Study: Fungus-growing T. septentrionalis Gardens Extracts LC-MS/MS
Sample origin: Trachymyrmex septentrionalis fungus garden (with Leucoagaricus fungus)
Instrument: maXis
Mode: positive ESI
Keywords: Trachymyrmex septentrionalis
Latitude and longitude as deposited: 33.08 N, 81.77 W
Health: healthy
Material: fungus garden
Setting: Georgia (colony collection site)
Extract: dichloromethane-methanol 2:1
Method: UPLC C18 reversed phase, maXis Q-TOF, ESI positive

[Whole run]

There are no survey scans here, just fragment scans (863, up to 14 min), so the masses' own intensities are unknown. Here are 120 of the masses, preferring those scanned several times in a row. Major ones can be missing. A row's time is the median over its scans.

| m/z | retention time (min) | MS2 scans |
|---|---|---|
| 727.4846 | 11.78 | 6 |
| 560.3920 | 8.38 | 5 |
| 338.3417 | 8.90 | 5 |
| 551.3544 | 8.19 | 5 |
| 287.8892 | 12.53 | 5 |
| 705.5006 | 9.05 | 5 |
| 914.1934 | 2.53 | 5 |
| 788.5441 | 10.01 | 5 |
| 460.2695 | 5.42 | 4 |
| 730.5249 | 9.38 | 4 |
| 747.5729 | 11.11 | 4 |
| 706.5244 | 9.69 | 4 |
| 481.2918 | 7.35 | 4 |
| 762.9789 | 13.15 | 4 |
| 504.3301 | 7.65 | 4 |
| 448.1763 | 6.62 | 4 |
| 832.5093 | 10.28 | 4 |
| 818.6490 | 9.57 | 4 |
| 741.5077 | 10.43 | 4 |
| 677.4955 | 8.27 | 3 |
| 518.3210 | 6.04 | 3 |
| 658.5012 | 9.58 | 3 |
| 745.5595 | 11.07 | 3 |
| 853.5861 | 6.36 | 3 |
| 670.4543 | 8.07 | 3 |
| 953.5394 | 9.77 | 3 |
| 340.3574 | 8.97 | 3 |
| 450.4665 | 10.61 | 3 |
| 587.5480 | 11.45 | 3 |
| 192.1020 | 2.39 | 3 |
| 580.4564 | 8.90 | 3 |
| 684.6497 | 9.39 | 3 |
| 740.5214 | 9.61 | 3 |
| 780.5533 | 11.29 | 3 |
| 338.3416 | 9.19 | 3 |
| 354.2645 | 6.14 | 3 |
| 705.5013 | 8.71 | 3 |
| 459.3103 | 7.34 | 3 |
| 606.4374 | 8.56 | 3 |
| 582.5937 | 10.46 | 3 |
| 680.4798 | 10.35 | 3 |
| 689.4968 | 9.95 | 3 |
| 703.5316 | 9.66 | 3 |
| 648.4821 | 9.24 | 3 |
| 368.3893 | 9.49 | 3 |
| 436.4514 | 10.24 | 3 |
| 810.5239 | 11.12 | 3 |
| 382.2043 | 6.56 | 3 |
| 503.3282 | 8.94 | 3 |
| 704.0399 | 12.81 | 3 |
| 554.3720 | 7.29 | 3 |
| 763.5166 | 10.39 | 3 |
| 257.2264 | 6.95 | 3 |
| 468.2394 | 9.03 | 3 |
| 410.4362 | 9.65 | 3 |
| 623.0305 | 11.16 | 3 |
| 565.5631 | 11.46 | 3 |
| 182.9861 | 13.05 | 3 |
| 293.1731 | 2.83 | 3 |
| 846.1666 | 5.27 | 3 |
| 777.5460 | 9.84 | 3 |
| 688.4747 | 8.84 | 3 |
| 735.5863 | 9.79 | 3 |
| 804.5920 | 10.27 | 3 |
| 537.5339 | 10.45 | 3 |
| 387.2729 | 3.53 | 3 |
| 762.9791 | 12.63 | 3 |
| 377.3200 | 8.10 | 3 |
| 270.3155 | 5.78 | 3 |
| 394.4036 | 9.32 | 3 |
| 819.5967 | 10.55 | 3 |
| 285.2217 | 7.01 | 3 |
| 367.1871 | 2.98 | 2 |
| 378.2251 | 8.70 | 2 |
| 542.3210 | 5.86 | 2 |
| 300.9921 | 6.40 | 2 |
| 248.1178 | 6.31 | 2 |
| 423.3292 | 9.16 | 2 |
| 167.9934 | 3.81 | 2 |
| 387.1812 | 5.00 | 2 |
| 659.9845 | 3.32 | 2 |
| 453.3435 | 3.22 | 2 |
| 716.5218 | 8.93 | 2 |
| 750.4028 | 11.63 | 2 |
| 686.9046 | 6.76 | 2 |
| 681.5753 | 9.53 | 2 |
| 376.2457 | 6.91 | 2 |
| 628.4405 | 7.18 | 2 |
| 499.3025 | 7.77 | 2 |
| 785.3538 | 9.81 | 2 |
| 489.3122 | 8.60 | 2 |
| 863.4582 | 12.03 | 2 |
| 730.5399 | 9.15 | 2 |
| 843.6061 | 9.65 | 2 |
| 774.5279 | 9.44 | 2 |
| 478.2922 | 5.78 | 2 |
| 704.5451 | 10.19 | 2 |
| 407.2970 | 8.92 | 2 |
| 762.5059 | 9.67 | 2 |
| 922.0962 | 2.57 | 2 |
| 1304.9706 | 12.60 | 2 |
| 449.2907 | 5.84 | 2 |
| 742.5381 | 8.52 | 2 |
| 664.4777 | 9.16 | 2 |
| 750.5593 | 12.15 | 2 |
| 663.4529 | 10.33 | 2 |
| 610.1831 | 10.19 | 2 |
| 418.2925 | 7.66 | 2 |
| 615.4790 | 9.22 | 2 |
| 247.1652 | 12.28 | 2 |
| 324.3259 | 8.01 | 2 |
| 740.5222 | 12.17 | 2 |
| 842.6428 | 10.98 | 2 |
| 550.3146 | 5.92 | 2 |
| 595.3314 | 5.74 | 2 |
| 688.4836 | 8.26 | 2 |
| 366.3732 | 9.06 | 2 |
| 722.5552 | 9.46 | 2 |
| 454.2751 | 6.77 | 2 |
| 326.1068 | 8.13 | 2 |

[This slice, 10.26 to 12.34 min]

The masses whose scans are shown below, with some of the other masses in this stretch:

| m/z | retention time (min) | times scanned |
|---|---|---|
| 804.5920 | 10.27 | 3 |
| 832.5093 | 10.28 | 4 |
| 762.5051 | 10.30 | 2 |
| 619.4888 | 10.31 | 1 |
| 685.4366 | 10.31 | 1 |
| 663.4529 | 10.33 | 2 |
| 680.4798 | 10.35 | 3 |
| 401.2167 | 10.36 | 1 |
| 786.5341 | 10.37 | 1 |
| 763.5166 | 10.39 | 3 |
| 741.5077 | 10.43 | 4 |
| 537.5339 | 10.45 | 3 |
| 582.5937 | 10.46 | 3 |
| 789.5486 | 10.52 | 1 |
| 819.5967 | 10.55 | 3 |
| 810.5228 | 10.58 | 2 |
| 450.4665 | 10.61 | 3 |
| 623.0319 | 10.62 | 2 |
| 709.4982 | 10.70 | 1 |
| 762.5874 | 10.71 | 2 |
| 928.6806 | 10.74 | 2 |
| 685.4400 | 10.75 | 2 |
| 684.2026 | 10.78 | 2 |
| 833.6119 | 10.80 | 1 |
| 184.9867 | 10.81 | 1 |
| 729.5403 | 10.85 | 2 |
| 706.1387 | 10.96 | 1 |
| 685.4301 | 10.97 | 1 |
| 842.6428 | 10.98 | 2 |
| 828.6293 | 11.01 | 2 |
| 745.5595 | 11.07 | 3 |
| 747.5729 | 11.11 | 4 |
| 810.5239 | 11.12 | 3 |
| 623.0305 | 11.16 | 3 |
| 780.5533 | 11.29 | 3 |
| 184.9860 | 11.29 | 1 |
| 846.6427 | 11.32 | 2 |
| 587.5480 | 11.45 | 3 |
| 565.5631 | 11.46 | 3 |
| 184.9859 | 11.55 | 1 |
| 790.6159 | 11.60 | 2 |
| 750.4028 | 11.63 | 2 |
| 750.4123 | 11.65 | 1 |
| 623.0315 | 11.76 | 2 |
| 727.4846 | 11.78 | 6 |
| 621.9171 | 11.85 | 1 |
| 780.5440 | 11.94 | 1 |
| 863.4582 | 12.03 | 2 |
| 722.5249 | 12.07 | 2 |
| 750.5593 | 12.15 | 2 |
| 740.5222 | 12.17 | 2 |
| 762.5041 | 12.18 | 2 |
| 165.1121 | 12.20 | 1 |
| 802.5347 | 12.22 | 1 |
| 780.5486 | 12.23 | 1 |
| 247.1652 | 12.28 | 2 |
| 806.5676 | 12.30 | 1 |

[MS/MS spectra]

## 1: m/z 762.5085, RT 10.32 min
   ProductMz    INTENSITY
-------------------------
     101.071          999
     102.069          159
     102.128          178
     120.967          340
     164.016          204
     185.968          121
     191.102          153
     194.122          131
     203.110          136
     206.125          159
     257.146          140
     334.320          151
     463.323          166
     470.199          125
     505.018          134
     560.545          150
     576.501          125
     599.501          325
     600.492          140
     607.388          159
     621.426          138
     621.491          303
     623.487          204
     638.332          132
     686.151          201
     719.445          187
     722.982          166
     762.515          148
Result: Ion formula probably C41H74NNaO8P+. A better scan would help confirm this.

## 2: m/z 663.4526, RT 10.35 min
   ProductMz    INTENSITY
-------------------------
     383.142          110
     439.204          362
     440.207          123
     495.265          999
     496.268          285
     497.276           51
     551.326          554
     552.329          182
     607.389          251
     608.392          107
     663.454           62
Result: Putatively Tris(2,4-di-tert-butylphenyl)phosphate (C42H63O4P, [M+H]+): CC(C)(C)c1ccc(OP(=O)(Oc2ccc(C(C)(C)C)cc2C(C)(C)C)Oc2ccc(C(C)(C)C)cc2C(C)(C)C)c(C(C)(C)C)c1. (Organic acids and derivatives > Organic phosphoric acids and derivatives).
Annotated peaks:
  383.142: C22H24O4P+
  439.204: C26H32O4P+
  495.265: C30H40O4P+ loss of C12H24
  551.326: C34H48O4P+ loss of C8H16
  607.389: C38H56O4P+ loss of C4H8
  663.454: precursor

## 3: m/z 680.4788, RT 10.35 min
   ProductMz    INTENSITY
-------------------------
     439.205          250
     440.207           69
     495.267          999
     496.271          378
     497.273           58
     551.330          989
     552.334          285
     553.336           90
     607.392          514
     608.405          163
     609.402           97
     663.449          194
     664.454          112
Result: Appears at about the same time as scan 2, and the two masses fit one molecule, C42H63O4P, as [M+H]+ there and [M+NH4]+ here. Likely Tris(2,4-di-tert-butylphenyl)phosphate, CC(C)(C)c1ccc(OP(=O)(Oc2ccc(C(C)(C)C)cc2C(C)(C)C)Oc2ccc(C(C)(C)C)cc2C(C)(C)C)c(C(C)(C)C)c1 (C42H63O4P, [M+NH4]+). Confidence 0.79. Class: Organic phosphoric acids and derivatives.
Structure candidates for C42H63O4P [M+NH4]+, most likely first:
  Tris(2,4-di-tert-butylphenyl)phosphate, CC(C)(C)c1ccc(OP(=O)(Oc2ccc(C(C)(C)C)cc2C(C)(C)C)Oc2ccc(C(C)(C)C)cc2C(C)(C)C)c(C(C)(C)C)c1: 79%
  other: 21%
Annotated peaks:
  439.205: C26H32O4P+
  495.267: C30H40O4P+ loss of C12H27N
  551.330: C34H48O4P+ loss of C8H19N
  607.392: C38H56O4P+ loss of C4H11N
  664.454: C41H63NO4P+ loss of CH4

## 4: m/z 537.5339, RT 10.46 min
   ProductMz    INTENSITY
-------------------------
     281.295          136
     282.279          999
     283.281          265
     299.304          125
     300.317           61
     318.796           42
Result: C34H69N2O2+; most likely C34H68N2O2 as [M+H]+. No structure assigned. A better scan would help confirm this. Confidence 0.93.
Structure candidates for C34H68N2O2 [M+H]+, most likely first:
  N-[2-(hexadecanoylamino)ethyl]hexadecanamide, CCCCCCCCCCCCCCCC(=O)NCCNC(=O)CCCCCCCCCCCCCCC: 45%
  other: 55%
Annotated peaks:
  281.295: C18H37N2+
  282.279: C18H36NO+
  299.304: C18H39N2O+

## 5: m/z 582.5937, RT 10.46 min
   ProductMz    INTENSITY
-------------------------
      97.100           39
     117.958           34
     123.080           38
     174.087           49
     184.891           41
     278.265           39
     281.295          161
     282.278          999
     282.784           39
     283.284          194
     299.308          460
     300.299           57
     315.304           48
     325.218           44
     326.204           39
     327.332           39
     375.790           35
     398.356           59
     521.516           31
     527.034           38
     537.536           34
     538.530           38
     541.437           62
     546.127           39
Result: Tentatively N-[2-(hexadecanoylamino)ethyl]octadecanamide, CCCCCCCCCCCCCCCCCC(=O)NCCNC(=O)CCCCCCCCCCCCCCC or a related isomer (C36H72N2O2, [M+NH4]+). A better scan would help confirm this. Confidence 0.67.
Annotated peaks:
  281.295: C18H37N2+
  282.278: C18H36NO+
  299.308: C18H39N2O+
  300.299: C17H38N3O+
  315.304: C23H39+

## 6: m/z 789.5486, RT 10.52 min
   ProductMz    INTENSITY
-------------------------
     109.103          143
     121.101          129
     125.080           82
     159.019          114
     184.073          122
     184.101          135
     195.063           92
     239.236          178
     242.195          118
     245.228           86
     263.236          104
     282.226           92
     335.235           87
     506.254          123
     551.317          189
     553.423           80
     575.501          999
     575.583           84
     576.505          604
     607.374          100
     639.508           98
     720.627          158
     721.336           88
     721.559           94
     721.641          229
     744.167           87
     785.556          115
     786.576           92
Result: Ion formula probably C42H79NO10P+. The selected precursor is its M+1 isotope peak. Confidence 0.58.

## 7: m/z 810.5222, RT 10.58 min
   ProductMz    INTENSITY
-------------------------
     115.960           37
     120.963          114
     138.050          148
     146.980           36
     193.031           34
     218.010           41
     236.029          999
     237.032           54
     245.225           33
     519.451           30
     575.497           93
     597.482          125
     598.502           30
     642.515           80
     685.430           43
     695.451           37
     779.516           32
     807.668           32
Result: C42H78NNaO10P+; most likely C42H78NO10P as [M+Na]+. No structure assigned. Confidence 0.76. Class: Glycerophospholipids. A better scan would help confirm this.
Annotated peaks:
  236.029: C5H12NNaO6P+

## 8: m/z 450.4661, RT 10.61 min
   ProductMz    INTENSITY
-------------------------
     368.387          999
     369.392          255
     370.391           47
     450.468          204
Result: C30H60NO+; most likely C30H59NO as [M+H]+. No structure assigned. A better scan would help confirm this. Confidence 0.82.
Structure candidates for C30H59NO [M+H]+, most likely first:
  CCCCCCCCCCCCCCCCCCCCCCCC(=O)NC1CCCCC1 (in silico): 20%
  other: 80%
Annotated peaks:
  368.387: C24H50NO+ loss of C6H10
  450.468: precursor

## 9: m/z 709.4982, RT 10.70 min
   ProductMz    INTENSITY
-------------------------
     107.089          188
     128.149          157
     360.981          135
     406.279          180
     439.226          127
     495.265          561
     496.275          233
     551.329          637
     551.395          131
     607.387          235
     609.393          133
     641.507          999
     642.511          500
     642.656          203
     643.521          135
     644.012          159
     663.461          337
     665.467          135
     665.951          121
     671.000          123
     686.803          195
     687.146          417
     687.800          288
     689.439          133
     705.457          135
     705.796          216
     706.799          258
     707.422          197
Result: Ion formula probably C37H74O10P+. This ion alone may not settle the call. Some main peaks are unassigned, so the spectrum may be mixed.

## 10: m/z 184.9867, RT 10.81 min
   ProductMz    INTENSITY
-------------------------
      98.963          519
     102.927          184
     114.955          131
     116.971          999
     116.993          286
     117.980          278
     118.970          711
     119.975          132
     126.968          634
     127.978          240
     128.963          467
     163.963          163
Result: Likely inorganic or metal-containing ion. Confidence 0.80.

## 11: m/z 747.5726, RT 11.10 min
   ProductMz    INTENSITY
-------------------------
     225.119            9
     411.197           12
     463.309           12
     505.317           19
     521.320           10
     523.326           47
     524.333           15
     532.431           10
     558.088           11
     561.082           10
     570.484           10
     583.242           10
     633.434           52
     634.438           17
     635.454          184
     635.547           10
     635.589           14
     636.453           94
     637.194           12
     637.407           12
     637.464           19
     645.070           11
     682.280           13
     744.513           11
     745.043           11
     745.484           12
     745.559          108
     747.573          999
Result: Formula candidates: C43H80NaO8+ 0.13.

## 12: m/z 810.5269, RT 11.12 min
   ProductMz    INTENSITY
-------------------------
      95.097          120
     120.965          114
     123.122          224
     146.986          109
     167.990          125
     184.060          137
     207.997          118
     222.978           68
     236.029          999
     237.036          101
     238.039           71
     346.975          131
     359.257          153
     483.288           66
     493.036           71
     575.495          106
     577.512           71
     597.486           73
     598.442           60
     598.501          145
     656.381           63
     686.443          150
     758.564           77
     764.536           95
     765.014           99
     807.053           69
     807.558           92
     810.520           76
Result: C42H78NNaO10P+; most likely C42H78NO10P as [M+Na]+. No structure assigned. Confidence 0.88. Class: Glycerophospholipids. A better scan would help confirm this.
Annotated peaks:
  146.986: C4H4O4P+
  167.990: C4H3NNaO5+
  207.997: C3H8NNaO6P+
  236.029: C5H12NNaO6P+
  810.520: precursor

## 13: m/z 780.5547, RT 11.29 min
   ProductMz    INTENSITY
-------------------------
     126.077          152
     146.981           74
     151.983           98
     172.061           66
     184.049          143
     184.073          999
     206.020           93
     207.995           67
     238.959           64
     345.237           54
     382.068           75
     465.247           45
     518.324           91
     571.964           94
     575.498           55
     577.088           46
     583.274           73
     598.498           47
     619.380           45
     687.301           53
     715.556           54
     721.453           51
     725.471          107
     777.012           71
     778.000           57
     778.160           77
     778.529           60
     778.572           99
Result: C44H79NO8P+; most likely C44H78NO8P as [M+H]+. No structure assigned. Confidence 0.81. Class: Glycerophospholipids.
Annotated peaks:
  172.061: C7H10NO4+
  184.073: C5H15NO4P+
  518.324: C26H49NO7P+

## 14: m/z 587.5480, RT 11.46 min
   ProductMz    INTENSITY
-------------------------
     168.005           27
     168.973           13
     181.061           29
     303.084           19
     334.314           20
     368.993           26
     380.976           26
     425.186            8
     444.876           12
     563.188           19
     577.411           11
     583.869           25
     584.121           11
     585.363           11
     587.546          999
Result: Ion formula probably C36H72N2NaO2+. This ion alone may not settle the call.

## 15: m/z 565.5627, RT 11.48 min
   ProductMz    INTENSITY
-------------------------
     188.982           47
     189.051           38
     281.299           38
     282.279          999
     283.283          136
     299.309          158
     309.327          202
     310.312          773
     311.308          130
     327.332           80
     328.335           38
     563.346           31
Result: Likely N-[2-(hexadecanoylamino)ethyl]octadecanamide, CCCCCCCCCCCCCCCCCC(=O)NCCNC(=O)CCCCCCCCCCCCCCC or a close isomer (C36H72N2O2, [M+H]+). Confidence 0.73. Class: Fatty Acyls.
Annotated peaks:
  282.279: C18H36NO+
  309.327: C20H41N2+
  310.312: C20H40NO+
  311.308: C19H39N2O+

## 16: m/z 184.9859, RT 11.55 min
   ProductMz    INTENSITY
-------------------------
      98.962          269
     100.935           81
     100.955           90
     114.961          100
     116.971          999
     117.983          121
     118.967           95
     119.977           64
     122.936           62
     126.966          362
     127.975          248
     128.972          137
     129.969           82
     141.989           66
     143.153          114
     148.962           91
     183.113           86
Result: Likely inorganic or metal-containing ion. Confidence 0.80.

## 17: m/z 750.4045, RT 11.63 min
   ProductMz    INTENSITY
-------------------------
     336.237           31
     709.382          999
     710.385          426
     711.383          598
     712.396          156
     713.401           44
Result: Formula candidates: C39H60NO13+ 0.13.

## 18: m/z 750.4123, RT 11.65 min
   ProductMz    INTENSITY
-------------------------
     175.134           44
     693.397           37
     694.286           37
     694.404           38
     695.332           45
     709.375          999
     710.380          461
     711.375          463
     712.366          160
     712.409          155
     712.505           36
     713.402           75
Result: Formula candidates: C50H56NO5+ 0.15.

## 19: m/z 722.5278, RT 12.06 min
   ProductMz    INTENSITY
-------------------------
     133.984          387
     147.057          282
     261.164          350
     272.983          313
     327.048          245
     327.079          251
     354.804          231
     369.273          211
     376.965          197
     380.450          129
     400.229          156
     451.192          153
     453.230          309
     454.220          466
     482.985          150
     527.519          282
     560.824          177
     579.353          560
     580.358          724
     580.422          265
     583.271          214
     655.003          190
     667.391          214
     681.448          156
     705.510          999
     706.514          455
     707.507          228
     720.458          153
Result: Ion formula probably C45H73NO4P+. This ion alone may not settle the call.

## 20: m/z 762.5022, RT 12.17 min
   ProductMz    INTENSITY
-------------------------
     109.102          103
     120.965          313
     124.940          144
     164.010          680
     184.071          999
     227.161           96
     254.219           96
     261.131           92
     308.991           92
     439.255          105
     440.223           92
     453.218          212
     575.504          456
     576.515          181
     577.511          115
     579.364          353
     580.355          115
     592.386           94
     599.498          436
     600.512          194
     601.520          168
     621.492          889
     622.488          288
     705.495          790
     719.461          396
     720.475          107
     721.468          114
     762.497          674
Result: By mass alone: 109.102 C8H13+.

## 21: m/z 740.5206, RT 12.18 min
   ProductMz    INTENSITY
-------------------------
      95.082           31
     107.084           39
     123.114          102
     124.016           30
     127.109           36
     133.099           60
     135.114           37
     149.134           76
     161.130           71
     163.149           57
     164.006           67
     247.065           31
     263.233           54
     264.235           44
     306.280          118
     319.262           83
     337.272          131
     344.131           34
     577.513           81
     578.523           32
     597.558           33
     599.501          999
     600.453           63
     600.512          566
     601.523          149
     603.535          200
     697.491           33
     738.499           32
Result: Level 3: PE 36:4 | C41H74NO8P | [M+H]+.
Annotated peaks:
  149.134: C11H17+
  163.149: C12H19+
  306.280: C20H36NO+
  319.262: C21H35O2+
  337.272: C21H37O3+
  599.501: C39H67O4+ loss of C2H8NO4P
  600.512: C35H71NO4P+ loss of C6H4O4
  601.523: C39H69O4+ loss of C2H6NO4P
  603.535: C39H71O4+ loss of C2H4NO4P

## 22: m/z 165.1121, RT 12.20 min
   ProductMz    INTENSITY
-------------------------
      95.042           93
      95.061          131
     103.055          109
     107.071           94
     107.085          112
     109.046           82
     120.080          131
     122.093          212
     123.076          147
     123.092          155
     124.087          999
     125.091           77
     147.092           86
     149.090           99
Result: Formula candidates: C8H13N4+ 0.29. By mass alone: 123.092 C7H11N2+, 95.061 C5H7N2+.

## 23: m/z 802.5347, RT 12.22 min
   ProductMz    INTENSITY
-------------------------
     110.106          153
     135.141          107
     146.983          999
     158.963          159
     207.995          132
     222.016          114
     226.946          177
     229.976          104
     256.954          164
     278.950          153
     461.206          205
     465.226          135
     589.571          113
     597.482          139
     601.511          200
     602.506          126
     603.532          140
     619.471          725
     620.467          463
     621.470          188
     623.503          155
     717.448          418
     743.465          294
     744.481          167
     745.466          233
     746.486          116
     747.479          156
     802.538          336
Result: Ion formula probably C44H78NNaO8P+. Confidence 0.65. Class: Glycerophospholipids.
Annotated peaks:
  146.983: C2H5NaO4P+
  461.206: C23H35NaO6P+
  717.448: C39H67NaO8P+ loss of C5H11N
  743.465: C41H69NaO8P+ loss of C3H9N
  745.466: C40H69NNaO8P+•
  747.479: C40H71NNaO8P+•
  802.538: precursor

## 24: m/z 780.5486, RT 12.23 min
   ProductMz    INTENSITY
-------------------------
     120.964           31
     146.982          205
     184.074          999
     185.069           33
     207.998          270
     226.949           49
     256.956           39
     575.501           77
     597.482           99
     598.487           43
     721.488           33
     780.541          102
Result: Likely the lipid PC 36:5 (C44H78NO8P, [M+H]+). Confidence 0.75.
Annotated peaks:
  184.074: C5H15NO4P+
  575.501: C37H67O4+

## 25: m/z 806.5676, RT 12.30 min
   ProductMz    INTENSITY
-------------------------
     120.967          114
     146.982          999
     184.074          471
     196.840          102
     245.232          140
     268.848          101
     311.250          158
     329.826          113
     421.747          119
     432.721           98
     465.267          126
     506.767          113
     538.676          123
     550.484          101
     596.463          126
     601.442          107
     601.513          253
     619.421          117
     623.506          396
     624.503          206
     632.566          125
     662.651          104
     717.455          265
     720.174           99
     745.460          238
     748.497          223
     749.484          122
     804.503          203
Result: Ion formula probably C46H81NO8P+. Some main peaks are unassigned, so the spectrum may be mixed.

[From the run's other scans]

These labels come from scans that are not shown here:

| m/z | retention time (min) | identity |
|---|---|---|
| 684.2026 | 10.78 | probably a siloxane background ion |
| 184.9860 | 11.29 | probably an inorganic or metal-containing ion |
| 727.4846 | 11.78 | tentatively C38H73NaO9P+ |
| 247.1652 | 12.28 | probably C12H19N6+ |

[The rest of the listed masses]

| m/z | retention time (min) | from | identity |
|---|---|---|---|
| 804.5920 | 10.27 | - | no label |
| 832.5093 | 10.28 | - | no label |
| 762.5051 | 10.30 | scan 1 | tentatively C41H74NNaO8P+ |
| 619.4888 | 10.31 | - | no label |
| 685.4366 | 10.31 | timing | probably [M+Na]+ of the molecule that gives 663.4529 (putatively Tris(2,4-di-tert-butylphenyl)phosphate), usually a lab contaminant |
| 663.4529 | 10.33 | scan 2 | putatively Tris(2,4-di-tert-butylphenyl)phosphate, C42H63O4P [M+H]+, usually a lab contaminant |
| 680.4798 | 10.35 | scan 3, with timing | probably [M+NH4]+ of the molecule that gives 663.4529 (putatively Tris(2,4-di-tert-butylphenyl)phosphate), usually a lab contaminant |
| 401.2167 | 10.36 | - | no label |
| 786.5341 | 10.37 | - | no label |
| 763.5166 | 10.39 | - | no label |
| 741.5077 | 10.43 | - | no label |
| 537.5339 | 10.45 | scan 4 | probably C34H68N2O2 [M+H]+ |
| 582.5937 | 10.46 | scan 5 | tentatively N-[2-(hexadecanoylamino)ethyl]octadecanamide or an isomer, C36H72N2O2 [M+NH4]+, usually a lab contaminant |
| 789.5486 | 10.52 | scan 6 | perhaps an isotope peak of C42H79NO10P+ |
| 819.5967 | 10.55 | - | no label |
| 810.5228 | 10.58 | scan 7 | probably C42H78NO10P [M+Na]+ |
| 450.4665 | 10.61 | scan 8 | probably C30H59NO [M+H]+ |
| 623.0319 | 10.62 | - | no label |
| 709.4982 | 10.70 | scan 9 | tentatively C37H74O10P+ (the spectrum may be mixed) |
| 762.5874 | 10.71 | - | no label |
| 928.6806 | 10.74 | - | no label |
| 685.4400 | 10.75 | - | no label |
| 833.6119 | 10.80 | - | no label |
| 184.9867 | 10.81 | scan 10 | probably an inorganic or metal-containing ion |
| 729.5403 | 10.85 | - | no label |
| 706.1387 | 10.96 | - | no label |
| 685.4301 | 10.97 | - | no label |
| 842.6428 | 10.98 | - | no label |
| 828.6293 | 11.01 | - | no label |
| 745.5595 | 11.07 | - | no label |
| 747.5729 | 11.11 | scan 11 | no label |
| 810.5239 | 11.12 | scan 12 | probably C42H78NO10P [M+Na]+ |
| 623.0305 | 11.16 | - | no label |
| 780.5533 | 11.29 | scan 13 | probably C44H78NO8P [M+H]+ |
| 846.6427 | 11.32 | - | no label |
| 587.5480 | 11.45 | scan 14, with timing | probably [M+Na]+ of the molecule that gives 565.5631 (likely N-[2-(hexadecanoylamino)ethyl]octadecanamide or an isomer), usually a lab contaminant |
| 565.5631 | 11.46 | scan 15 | likely N-[2-(hexadecanoylamino)ethyl]octadecanamide or an isomer, C36H72N2O2 [M+H]+, usually a lab contaminant |
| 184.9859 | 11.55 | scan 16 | probably an inorganic or metal-containing ion |
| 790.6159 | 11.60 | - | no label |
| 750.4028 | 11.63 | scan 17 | no label |
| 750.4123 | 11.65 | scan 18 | no label |
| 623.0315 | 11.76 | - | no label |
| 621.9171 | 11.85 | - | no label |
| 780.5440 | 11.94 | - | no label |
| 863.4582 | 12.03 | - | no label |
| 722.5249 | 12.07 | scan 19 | tentatively C45H73NO4P+ |
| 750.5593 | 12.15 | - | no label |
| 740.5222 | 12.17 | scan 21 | PE 36:4, C41H74NO8P [M+H]+ |
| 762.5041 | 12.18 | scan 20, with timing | probably [M+Na]+ of the molecule that gives 740.5222 (PE 36:4) |
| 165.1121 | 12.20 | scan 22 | no label |
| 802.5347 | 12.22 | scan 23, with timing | probably [M+Na]+ of the molecule that gives 780.5486 (likely PC 36:5) |
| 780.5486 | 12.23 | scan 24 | likely PC 36:5, C44H78NO8P [M+H]+ |
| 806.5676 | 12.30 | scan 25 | tentatively C46H81NO8P+ (the spectrum may be mixed) |

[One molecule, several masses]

- At 10.33 min, 3 masses probably come from one molecule, putatively Tris(2,4-di-tert-butylphenyl)phosphate (C42H63O4P), usually a lab contaminant: 663.4529 [M+H]+, 685.4366 [M+Na]+ and 680.4798 [M+NH4]+.
- At 11.46 min, 2 masses probably come from one molecule, likely N-[2-(hexadecanoylamino)ethyl]octadecanamide or an isomer (C36H72N2O2), usually a lab contaminant: 565.5631 [M+H]+ and 587.5480 [M+Na]+.
- At 12.17 min, 2 masses probably come from one molecule, PE 36:4 (C41H74NO8P): 740.5222 [M+H]+ and 762.5041 [M+Na]+.
- At 12.23 min, 2 masses probably come from one molecule, likely PC 36:5 (C44H78NO8P): 780.5486 [M+H]+ and 802.5347 [M+Na]+.